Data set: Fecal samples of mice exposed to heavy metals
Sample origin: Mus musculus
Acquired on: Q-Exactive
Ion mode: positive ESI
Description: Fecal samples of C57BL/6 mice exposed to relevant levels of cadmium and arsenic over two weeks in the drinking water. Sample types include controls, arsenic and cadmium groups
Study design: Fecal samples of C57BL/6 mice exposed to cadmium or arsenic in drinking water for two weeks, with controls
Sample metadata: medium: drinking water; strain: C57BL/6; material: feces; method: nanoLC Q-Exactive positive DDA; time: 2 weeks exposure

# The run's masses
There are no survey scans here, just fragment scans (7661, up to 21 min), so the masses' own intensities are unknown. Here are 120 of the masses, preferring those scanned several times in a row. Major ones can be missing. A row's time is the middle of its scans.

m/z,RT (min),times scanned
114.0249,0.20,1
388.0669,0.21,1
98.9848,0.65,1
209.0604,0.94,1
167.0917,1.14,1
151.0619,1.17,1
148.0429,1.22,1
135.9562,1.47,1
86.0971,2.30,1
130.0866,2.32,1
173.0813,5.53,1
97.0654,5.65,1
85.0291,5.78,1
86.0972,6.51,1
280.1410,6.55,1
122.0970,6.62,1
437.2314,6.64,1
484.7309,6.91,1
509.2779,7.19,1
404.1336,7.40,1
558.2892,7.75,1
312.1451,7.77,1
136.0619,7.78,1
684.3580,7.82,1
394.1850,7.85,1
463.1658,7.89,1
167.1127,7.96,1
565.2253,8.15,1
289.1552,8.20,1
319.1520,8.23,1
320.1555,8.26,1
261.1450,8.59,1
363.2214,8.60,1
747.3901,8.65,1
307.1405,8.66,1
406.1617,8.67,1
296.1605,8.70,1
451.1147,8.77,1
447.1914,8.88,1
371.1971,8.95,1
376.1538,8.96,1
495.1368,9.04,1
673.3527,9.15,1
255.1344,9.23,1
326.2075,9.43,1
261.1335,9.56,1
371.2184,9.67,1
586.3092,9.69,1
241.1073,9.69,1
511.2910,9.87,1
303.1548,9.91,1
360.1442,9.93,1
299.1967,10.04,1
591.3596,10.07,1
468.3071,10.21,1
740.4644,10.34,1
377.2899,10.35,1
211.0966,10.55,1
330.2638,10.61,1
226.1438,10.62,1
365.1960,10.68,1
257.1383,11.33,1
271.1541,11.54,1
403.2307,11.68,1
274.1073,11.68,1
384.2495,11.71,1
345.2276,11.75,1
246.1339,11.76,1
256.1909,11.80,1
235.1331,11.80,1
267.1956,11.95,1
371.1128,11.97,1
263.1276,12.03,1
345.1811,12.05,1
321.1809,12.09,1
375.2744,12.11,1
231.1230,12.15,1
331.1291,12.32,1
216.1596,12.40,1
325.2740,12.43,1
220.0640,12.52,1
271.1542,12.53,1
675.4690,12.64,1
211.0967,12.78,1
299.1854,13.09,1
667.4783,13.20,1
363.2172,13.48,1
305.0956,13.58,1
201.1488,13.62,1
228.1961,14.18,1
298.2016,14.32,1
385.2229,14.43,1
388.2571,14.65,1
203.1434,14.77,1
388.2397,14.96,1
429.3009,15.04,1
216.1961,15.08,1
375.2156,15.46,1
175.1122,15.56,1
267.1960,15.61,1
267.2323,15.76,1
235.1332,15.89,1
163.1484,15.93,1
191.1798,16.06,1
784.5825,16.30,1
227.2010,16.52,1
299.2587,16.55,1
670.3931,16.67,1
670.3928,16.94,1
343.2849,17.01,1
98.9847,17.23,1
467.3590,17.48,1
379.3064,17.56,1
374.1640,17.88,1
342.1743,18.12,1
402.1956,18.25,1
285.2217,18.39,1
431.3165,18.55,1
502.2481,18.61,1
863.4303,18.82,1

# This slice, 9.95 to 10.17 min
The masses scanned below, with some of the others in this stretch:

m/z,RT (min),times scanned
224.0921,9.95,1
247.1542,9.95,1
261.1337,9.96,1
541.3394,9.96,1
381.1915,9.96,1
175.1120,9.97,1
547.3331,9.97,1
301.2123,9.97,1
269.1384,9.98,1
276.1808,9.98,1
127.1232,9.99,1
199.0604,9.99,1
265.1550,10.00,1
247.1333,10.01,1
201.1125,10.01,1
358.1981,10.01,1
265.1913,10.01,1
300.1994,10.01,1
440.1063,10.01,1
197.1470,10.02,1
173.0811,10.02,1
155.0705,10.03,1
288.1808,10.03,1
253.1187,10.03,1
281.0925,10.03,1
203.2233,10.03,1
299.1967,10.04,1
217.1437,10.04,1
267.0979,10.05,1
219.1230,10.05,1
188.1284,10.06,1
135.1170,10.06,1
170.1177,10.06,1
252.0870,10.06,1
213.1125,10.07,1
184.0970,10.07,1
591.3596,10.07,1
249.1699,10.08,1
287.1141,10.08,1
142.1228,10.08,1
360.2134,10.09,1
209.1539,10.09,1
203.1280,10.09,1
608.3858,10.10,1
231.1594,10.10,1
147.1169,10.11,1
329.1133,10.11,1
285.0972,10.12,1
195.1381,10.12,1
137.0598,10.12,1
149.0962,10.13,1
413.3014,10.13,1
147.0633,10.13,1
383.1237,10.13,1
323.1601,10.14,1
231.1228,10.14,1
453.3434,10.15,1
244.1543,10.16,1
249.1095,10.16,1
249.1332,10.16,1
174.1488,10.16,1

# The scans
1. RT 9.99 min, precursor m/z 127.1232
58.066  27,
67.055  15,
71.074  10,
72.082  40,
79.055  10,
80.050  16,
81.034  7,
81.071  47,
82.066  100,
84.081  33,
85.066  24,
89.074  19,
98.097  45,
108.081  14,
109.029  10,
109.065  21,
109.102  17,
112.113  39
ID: Likely formula C7H14N2 ([M+H]+, ion C7H15N2+).
Peak formulas, by exact mass:
- 58.066 = C3H8N+ (C4H7N lost)
- 67.055 = C5H7+ (C2H8N2 lost)
- 72.082 = C4H10N+ (C3H5N lost)
- 81.071 = C6H9+ (CH6N2 lost)
- 82.066 = C5H8N+ (C2H7N lost)
- 84.081 = C5H10N+ (C2H5N lost)
- 98.097 = C6H12N+ (CH3N lost)

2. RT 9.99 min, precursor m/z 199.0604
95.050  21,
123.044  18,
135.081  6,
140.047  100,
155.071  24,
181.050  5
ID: Formula C9H10O5, ion [M+H]+. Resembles Syringic acid (COc1cc(C(=O)O)cc(OC)c1O) but not peak for peak; possibly an isomer.
Peak formulas, by exact mass:
- 95.050 = C6H7O+
- 123.044 = C7H7O2+ (C2H4O3 lost)
- 140.047 = C7H8O3+•
- 155.071 = C8H11O3+ (CO2 lost)
- 181.050 = C9H9O4+ (H2O lost)

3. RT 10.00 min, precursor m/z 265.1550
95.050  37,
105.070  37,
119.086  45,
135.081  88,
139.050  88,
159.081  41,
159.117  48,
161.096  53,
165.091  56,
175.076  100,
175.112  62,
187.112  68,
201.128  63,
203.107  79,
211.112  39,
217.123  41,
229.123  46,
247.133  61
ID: Tentatively Valylphenylalanine, CC(C)C(N)C(=O)NC(Cc1ccccc1)C(=O)O or a related isomer (C14H20N2O3, [M+H]+). A better scan would help confirm this.
Peak formulas, by exact mass:
- 95.050 = C6H7O+
- 105.070 = C8H9+
- 119.086 = C9H11+
- 135.081 = C9H11O+
- 139.050 = C6H7N2O2+
- 159.081 = C11H11O+
- 159.117 = C12H15+
- 161.096 = C11H13O+
- 165.091 = C10H13O2+
- 175.076 = C11H11O2+ (C3H10N2O lost)
- 175.112 = C12H15O+ (C2H6N2O2 lost)
- 187.112 = C13H15O+ (CH6N2O2 lost)
- 203.107 = C13H15O2+ (CH6N2O lost)

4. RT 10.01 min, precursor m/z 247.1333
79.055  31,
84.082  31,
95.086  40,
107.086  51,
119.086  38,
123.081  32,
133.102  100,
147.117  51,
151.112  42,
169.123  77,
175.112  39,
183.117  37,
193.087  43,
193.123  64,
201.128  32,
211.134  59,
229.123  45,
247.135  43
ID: Precursor loses H2O to 229.123, CH2O2 to 201.128, CH2O2 + H2O to 183.117. Fragments with one fitting formula: 147.117 C11H15+, 133.102 C10H13+, 123.081 C8H11O+, 119.086 C9H11+, 107.086 C8H11+, 95.086 C7H11+, 84.082 C5H10N+, 79.055 C6H7+.

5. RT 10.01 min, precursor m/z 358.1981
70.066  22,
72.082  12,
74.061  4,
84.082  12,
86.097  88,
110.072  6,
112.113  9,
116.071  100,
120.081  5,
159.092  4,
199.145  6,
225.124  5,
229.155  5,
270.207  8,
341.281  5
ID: Likely formula C16H27N3O6 ([M+H]+, ion C16H28N3O6+).
Ranked candidates for C16H27N3O6 [M+H]+:
- 0.12 CCC(C)C(NC(=O)C(CO)NC(C)=O)C(=O)N1CCCC1C(=O)O (in silico)
- 0.88 other
Peak formulas, by exact mass:
- 70.066 = C4H8N+
- 72.082 = C4H10N+
- 74.061 = C3H8NO+
- 84.082 = C5H10N+
- 86.097 = C5H12N+
- 110.072 = C5H8N3+
- 112.113 = C7H14N+
- 116.071 = C5H10NO2+
- 120.081 = C8H10N+
- 159.092 = C10H11N2+
- 199.145 = C10H19N2O2+
- 225.124 = C11H17N2O3+
- 229.155 = C11H21N2O3+
- 270.207 = C15H28NO3+ (CN2O3 lost)

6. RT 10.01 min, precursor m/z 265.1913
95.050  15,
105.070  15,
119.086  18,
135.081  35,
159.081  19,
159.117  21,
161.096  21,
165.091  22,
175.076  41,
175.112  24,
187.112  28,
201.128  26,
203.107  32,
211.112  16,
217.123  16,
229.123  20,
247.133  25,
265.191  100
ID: Fragments with one fitting formula: 159.117 C12H15+, 119.086 C9H11+, 105.070 C8H9+, 95.050 C6H7O+. Tentative formulas, best first: C15H25N2O2+, score 0.20.

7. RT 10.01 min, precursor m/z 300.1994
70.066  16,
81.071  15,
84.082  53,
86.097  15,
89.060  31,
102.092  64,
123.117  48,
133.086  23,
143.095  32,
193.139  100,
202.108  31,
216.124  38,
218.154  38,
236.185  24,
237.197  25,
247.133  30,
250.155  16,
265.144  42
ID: Precursor loses CH2O2 + H2O to 236.185. Fragments with one fitting formula: 123.117 C9H15+, 102.092 C5H12NO+, 89.060 C4H9O2+, 86.097 C5H12N+, 84.082 C5H10N+, 81.071 C6H9+, 70.066 C4H8N+.

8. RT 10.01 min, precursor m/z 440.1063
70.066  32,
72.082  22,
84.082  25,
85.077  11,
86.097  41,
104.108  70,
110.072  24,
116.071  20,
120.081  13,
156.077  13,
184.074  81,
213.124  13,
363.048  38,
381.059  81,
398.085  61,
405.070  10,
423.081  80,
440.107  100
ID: Precursor loses NH3 to 423.081, H2O + NH3 to 405.070. Tentative formulas, best first: C14H23N3O11P+, score 0.70; C15H23ClN3O10+, score 0.15. Assuming C14H23N3O11P+: fragments: 423.081 C14H20N2O11P+, 405.070 C14H18N2O10P+, 398.085 C13H21NO11P+, 213.124 C10H17N2O3+, 184.074 C5H15NO4P+, 156.077 C6H10N3O2+, 120.081 C8H10N+, 116.071 C5H10NO2+, 110.072 C5H8N3+, 104.108 C5H14NO+, 86.097 C5H12N+, 85.077 C4H9N2+, 84.082 C5H10N+, 72.082 C4H10N+, 70.066 C4H8N+.

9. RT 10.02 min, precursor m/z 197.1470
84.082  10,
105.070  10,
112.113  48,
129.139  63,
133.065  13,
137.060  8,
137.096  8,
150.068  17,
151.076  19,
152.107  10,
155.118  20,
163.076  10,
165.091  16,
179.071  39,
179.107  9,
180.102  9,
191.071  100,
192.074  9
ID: No confident match or formula.

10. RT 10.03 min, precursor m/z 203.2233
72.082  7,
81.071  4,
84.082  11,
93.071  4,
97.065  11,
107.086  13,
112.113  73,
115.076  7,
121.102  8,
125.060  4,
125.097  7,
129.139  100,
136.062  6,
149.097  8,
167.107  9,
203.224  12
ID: Tentatively Spermine, NCCCNCCCCNCCCN (C10H26N4, [M+H]+). Class: Organonitrogen compounds.
Ranked candidates for C10H26N4 [M+H]+:
- 0.55 Spermine, NCCCNCCCCNCCCN
- 0.45 other
Peak formulas, by exact mass:
- 72.082 = C4H10N+
- 81.071 = C6H9+
- 84.082 = C5H10N+
- 93.071 = C7H9+
- 107.086 = C8H11+
- 129.139 = C7H17N2+ (C3H10N2 lost)
- 203.224 = C10H27N4+ (precursor)

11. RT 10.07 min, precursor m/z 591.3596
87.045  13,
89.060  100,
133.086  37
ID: Tentative: HO-PEG13-OH (C26H54O14, [M+H]+), OCCOCCOCCOCCOCCOCCOCCOCCOCCOCCOCCOCCOCCO, or a close isomer.
Peak formulas, by exact mass:
- 87.045 = C4H7O2+
- 89.060 = C4H9O2+
- 133.086 = C6H13O3+

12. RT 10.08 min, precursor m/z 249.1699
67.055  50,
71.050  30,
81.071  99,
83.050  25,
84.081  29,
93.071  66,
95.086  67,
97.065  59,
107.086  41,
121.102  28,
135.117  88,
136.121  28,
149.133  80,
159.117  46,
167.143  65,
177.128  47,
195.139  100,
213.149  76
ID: Precursor loses 2 H2O to 213.149, 3 H2O to 195.139. Fragments with one fitting formula: 84.081 C5H10N+, 71.050 C4H7O+, 67.055 C5H7+.

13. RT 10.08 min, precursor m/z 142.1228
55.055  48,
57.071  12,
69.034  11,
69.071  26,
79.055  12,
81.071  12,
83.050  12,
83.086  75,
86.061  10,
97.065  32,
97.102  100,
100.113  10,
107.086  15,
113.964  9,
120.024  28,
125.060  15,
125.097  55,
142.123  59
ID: Tentative composition C8H16NO+.
Peak formulas, by exact mass:
- 55.055 = C4H7+ (C4H9NO lost)
- 57.071 = C4H9+ (C4H7NO lost)
- 69.034 = C4H5O+ (C4H11N lost)
- 69.071 = C5H9+ (C3H7NO lost)
- 79.055 = C6H7+
- 81.071 = C6H9+ (C2H7NO lost)
- 83.050 = C5H7O+ (C3H9N lost)
- 83.086 = C6H11+ (C2H5NO lost)
- 86.061 = C4H8NO+ (C4H8 lost)
- 97.065 = C6H9O+ (C2H7N lost)
- 97.102 = C7H13+ (CH3NO lost)
- 100.113 = C6H14N+ (C2H2O lost)
- 107.086 = C8H11+ (H2O + NH3 lost)
- 125.097 = C8H13O+ (NH3 lost)
- 142.123 = C8H16NO+ (precursor)

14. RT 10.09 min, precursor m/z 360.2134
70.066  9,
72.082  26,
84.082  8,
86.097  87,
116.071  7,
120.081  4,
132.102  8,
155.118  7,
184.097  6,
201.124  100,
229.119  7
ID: Tentatively Asp-Ile-Ile, CCC(C)C(NC(=O)C(NC(=O)C(N)CC(=O)O)C(C)CC)C(=O)O or a related isomer (C16H29N3O6, [M+H]+).
Peak formulas, by exact mass:
- 70.066 = C4H8N+
- 72.082 = C4H10N+
- 84.082 = C5H10N+
- 86.097 = C5H12N+
- 116.071 = C5H10NO2+
- 120.081 = C8H10N+
- 132.102 = C6H14NO2+
- 155.118 = C8H15N2O+
- 184.097 = C9H14NO3+
- 201.124 = C9H17N2O3+
- 229.119 = C10H17N2O4+

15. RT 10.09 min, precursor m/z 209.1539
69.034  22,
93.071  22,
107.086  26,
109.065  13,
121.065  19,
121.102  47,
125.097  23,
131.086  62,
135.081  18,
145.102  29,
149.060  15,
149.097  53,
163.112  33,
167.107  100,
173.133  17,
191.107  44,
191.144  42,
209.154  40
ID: Ion formula C13H21O2+; adduct and structure open.
Peak formulas, by exact mass:
- 69.034 = C4H5O+
- 93.071 = C7H9+
- 107.086 = C8H11+
- 109.065 = C7H9O+
- 121.065 = C8H9O+ (C5H12O lost)
- 121.102 = C9H13+ (C4H8O2 lost)
- 125.097 = C8H13O+ (C5H8O lost)
- 131.086 = C10H11+
- 135.081 = C9H11O+ (C4H10O lost)
- 145.102 = C11H13+
- 149.097 = C10H13O+ (C3H8O lost)
- 163.112 = C11H15O+ (C2H6O lost)
- 167.107 = C10H15O2+ (C3H6 lost)
- 173.133 = C13H17+ (2 H2O lost)
- 191.144 = C13H19O+ (H2O lost)
- 209.154 = C13H21O2+ (precursor)

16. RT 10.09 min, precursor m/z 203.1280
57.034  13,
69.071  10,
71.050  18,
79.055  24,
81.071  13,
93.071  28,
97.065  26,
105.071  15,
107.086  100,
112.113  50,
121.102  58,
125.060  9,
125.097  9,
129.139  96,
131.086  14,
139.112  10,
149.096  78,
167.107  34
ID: Likely formula C10H18O4 ([M+H]+, ion C10H19O4+).
Peak formulas, by exact mass:
- 57.034 = C3H5O+
- 69.071 = C5H9+
- 71.050 = C4H7O+
- 79.055 = C6H7+
- 81.071 = C6H9+
- 93.071 = C7H9+
- 97.065 = C6H9O+
- 105.071 = C8H9+
- 107.086 = C8H11+
- 121.102 = C9H13+
- 125.060 = C7H9O2+
- 125.097 = C8H13O+ (C2H6O3 lost)
- 131.086 = C10H11+
- 139.112 = C9H15O+ (CH2O2 + H2O lost)
- 149.096 = C10H13O+ (3 H2O lost)
- 167.107 = C10H15O2+ (2 H2O lost)

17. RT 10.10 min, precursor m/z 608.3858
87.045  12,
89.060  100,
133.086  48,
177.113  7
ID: Appears at about the same time as scan 11, and together they fit one molecule, C26H54O14, as [M+H]+ there and [M+NH4]+ here. Formula C26H54O14, ion [M+NH4]+. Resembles HO-PEG13-OH (OCCOCCOCCOCCOCCOCCOCCOCCOCCOCCOCCOCCOCCO) but not peak for peak; possibly an isomer.
Peak formulas, by exact mass:
- 87.045 = C4H7O2+
- 89.060 = C4H9O2+
- 133.086 = C6H13O3+
- 177.113 = C8H17O4+

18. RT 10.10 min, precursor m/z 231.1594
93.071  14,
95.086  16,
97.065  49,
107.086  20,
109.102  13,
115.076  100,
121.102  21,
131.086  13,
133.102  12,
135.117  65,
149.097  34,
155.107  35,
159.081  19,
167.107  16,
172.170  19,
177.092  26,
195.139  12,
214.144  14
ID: Likely formula C12H22O4 ([M+H]+, ion C12H23O4+).
Peak formulas, by exact mass:
- 93.071 = C7H9+
- 95.086 = C7H11+
- 97.065 = C6H9O+
- 107.086 = C8H11+
- 109.102 = C8H13+
- 115.076 = C6H11O2+
- 121.102 = C9H13+
- 131.086 = C10H11+
- 133.102 = C10H13+
- 135.117 = C10H15+
- 149.097 = C10H13O+
- 155.107 = C9H15O2+ (C3H8O2 lost)
- 167.107 = C10H15O2+
- 195.139 = C12H19O2+ (2 H2O lost)

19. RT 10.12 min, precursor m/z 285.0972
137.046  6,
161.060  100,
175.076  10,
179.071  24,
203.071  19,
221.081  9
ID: Ion formula C13H17O7+; adduct and structure open.
Peak formulas, by exact mass:
- 161.060 = C10H9O2+
- 175.076 = C11H11O2+
- 179.071 = C10H11O3+
- 203.071 = C12H11O3+
- 221.081 = C12H13O4+ (CH2O2 + H2O lost)

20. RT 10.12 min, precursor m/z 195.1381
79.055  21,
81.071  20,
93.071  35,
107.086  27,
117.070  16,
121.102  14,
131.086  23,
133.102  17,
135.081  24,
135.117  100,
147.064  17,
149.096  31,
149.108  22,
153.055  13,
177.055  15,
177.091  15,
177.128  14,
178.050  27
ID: Ion formula C12H19O2+; adduct and structure open. Possibly formed in the source.
Peak formulas, by exact mass:
- 79.055 = C6H7+
- 81.071 = C6H9+
- 93.071 = C7H9+
- 107.086 = C8H11+ (C4H8O2 lost)
- 117.070 = C9H9+
- 121.102 = C9H13+ (C3H6O2 lost)
- 131.086 = C10H11+
- 133.102 = C10H13+ (C2H6O2 lost)
- 135.081 = C9H11O+ (C3H8O lost)
- 135.117 = C10H15+ (C2H4O2 lost)
- 149.096 = C10H13O+ (C2H6O lost)
- 177.128 = C12H17O+ (H2O lost)

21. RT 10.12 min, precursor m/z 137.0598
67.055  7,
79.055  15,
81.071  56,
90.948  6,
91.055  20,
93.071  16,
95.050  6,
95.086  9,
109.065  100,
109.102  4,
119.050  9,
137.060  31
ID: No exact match. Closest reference: 4-Methylcatechol, Cc1ccc(O)c(O)c1 ([M+H]+ 125.0597), shifted by +12.0000 (+C). That gives C8H8O2 ([M+H]+). The formula is firmer than the structure.
Peak formulas, by exact mass:
- 67.055 = C5H7+ (C3H2O2 lost)
- 79.055 = C6H7+ (C2H2O2 lost)
- 81.071 = C6H9+ (C2O2 lost)
- 91.055 = C7H7+ (CH2O2 lost)
- 93.071 = C7H9+ (CO2 lost)
- 95.050 = C6H7O+ (C2H2O lost)
- 109.065 = C7H9O+ (CO lost)
- 119.050 = C8H7O+ (H2O lost)
- 137.060 = C8H9O2+ (precursor)

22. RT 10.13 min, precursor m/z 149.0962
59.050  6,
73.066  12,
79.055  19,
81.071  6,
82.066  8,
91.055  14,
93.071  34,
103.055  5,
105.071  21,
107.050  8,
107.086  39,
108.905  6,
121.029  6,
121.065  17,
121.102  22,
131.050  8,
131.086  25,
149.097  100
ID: Ion formula C10H13O+; adduct and structure open.
Peak formulas, by exact mass:
- 59.050 = C3H7O+ (C7H6 lost)
- 73.066 = C4H9O+ (C6H4 lost)
- 79.055 = C6H7+ (C4H6O lost)
- 81.071 = C6H9+ (C4H4O lost)
- 91.055 = C7H7+ (C3H6O lost)
- 93.071 = C7H9+ (C3H4O lost)
- 103.055 = C8H7+ (C2H6O lost)
- 105.071 = C8H9+ (C2H4O lost)
- 107.050 = C7H7O+ (C3H6 lost)
- 107.086 = C8H11+ (C2H2O lost)
- 121.065 = C8H9O+ (C2H4 lost)
- 121.102 = C9H13+ (CO lost)
- 131.086 = C10H11+ (H2O lost)
- 149.097 = C10H13O+ (precursor)

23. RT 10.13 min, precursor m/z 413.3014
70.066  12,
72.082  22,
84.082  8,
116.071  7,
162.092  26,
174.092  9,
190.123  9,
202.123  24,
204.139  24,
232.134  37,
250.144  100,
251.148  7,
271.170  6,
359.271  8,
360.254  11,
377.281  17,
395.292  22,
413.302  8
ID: Likely formula C22H40N2O5 ([M+H]+, ion C22H41N2O5+). A better scan would help confirm this.
Peak formulas, by exact mass:
- 70.066 = C4H8N+
- 72.082 = C4H10N+
- 84.082 = C5H10N+
- 116.071 = C5H10NO2+
- 162.092 = C10H12NO+
- 174.092 = C11H12NO+
- 190.123 = C12H16NO+
- 202.123 = C13H16NO+
- 204.139 = C13H18NO+
- 359.271 = C22H35N2O2+ (3 H2O lost)
- 360.254 = C22H34NO3+ (2 H2O + NH3 lost)
- 377.281 = C22H37N2O3+ (2 H2O lost)
- 395.292 = C22H39N2O4+ (H2O lost)
- 413.302 = C22H41N2O5+ (precursor)

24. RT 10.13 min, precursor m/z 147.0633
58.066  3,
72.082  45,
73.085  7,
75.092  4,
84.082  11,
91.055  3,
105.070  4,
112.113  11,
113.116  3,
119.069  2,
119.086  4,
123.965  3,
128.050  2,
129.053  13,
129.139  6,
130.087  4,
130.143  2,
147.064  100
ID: Precursor loses H2O to 129.053.

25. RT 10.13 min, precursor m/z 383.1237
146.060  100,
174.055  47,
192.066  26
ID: Ion formula C20H19N2O6+; adduct and structure open.
Peak formulas, by exact mass:
- 146.060 = C9H8NO+
- 174.055 = C10H8NO2+
- 192.066 = C10H10NO3+

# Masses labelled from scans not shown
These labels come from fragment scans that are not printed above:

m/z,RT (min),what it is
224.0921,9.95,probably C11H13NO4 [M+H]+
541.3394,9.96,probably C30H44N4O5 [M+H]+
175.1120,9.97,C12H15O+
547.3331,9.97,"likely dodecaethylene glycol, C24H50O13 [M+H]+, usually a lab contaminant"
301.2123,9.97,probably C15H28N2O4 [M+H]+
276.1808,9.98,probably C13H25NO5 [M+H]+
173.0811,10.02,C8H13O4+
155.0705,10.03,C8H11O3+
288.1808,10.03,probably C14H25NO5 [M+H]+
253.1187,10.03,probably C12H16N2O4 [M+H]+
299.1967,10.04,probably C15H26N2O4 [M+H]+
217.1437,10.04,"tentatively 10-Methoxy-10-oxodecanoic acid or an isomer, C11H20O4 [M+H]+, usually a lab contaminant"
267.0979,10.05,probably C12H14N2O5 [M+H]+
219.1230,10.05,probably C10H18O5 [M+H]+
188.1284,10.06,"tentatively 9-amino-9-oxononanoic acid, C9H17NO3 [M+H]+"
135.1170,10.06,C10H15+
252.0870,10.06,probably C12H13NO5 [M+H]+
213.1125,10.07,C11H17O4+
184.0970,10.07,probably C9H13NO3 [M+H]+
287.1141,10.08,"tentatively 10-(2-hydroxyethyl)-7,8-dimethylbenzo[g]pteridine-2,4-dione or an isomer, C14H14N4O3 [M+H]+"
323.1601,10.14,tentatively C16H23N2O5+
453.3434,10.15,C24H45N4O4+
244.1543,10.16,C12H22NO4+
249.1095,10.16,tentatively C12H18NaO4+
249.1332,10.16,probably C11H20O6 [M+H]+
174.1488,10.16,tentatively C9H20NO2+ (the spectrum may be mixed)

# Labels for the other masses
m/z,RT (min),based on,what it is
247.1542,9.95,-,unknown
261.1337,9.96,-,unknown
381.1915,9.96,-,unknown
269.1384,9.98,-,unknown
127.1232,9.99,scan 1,probably C7H14N2 [M+H]+
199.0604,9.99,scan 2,"tentatively Syringic acid or an isomer, C9H10O5 [M+H]+"
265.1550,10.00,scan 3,"tentatively Valylphenylalanine or an isomer, C14H20N2O3 [M+H]+"
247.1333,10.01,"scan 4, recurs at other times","unknown (perhaps background, or a peak's tail)"
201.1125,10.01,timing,probably [M+H-H2O]+ of the molecule that gives 219.1230 (C10H18O5)
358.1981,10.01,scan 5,probably C16H27N3O6 [M+H]+
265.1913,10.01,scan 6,unknown
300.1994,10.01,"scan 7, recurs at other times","unknown (perhaps background, or a peak's tail)"
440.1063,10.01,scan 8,unknown
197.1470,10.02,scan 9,unknown
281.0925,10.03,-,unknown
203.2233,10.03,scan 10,"tentatively Spermine, C10H26N4 [M+H]+"
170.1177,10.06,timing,probably [M+H-H2O]+ of the molecule that gives 188.1284 (tentatively 9-amino-9-oxononanoic acid)
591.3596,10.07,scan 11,"tentatively HO-PEG13-OH or an isomer, C26H54O14 [M+H]+, usually a lab contaminant"
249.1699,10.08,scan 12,unknown
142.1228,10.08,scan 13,tentatively C8H16NO+
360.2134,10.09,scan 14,"tentatively Asp-Ile-Ile or an isomer, C16H29N3O6 [M+H]+"
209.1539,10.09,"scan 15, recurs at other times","C13H21O2+ (perhaps background, or a peak's tail)"
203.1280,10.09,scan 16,probably C10H18O4 [M+H]+
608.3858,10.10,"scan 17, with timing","probably [M+NH4]+ of the molecule that gives 591.3596 (tentatively HO-PEG13-OH or an isomer), usually a lab contaminant"
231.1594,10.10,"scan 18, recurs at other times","probably C12H22O4 [M+H]+ (perhaps background, or a peak's tail)"
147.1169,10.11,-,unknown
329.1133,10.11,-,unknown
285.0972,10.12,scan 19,C13H17O7+
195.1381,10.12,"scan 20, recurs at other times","C12H19O2+ (perhaps background, or a peak's tail)"
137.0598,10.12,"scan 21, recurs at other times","probably C8H8O2 [M+H]+ (perhaps background, or a peak's tail)"
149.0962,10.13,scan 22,C10H13O+
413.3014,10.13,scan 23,probably C22H40N2O5 [M+H]+
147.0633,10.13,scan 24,unknown
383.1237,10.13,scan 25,C20H19N2O6+
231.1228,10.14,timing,probably [M+H-H2O]+ of the molecule that gives 249.1332 (C11H20O6)

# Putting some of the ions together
- At 10.05 min, 2 masses probably come from one molecule, C10H18O5: 219.1230 [M+H]+ and 201.1125 [M+H-H2O]+.
- At 10.06 min, 2 masses probably come from one molecule, tentatively 9-amino-9-oxononanoic acid (C9H17NO3): 188.1284 [M+H]+ and 170.1177 [M+H-H2O]+.
- At 10.07 min, 2 masses probably come from one molecule, tentatively HO-PEG13-OH or an isomer (C26H54O14), usually a lab contaminant: 591.3596 [M+H]+ and 608.3858 [M+NH4]+.
- At 10.16 min, 2 masses probably come from one molecule, C11H20O6: 249.1332 [M+H]+ and 231.1228 [M+H-H2O]+.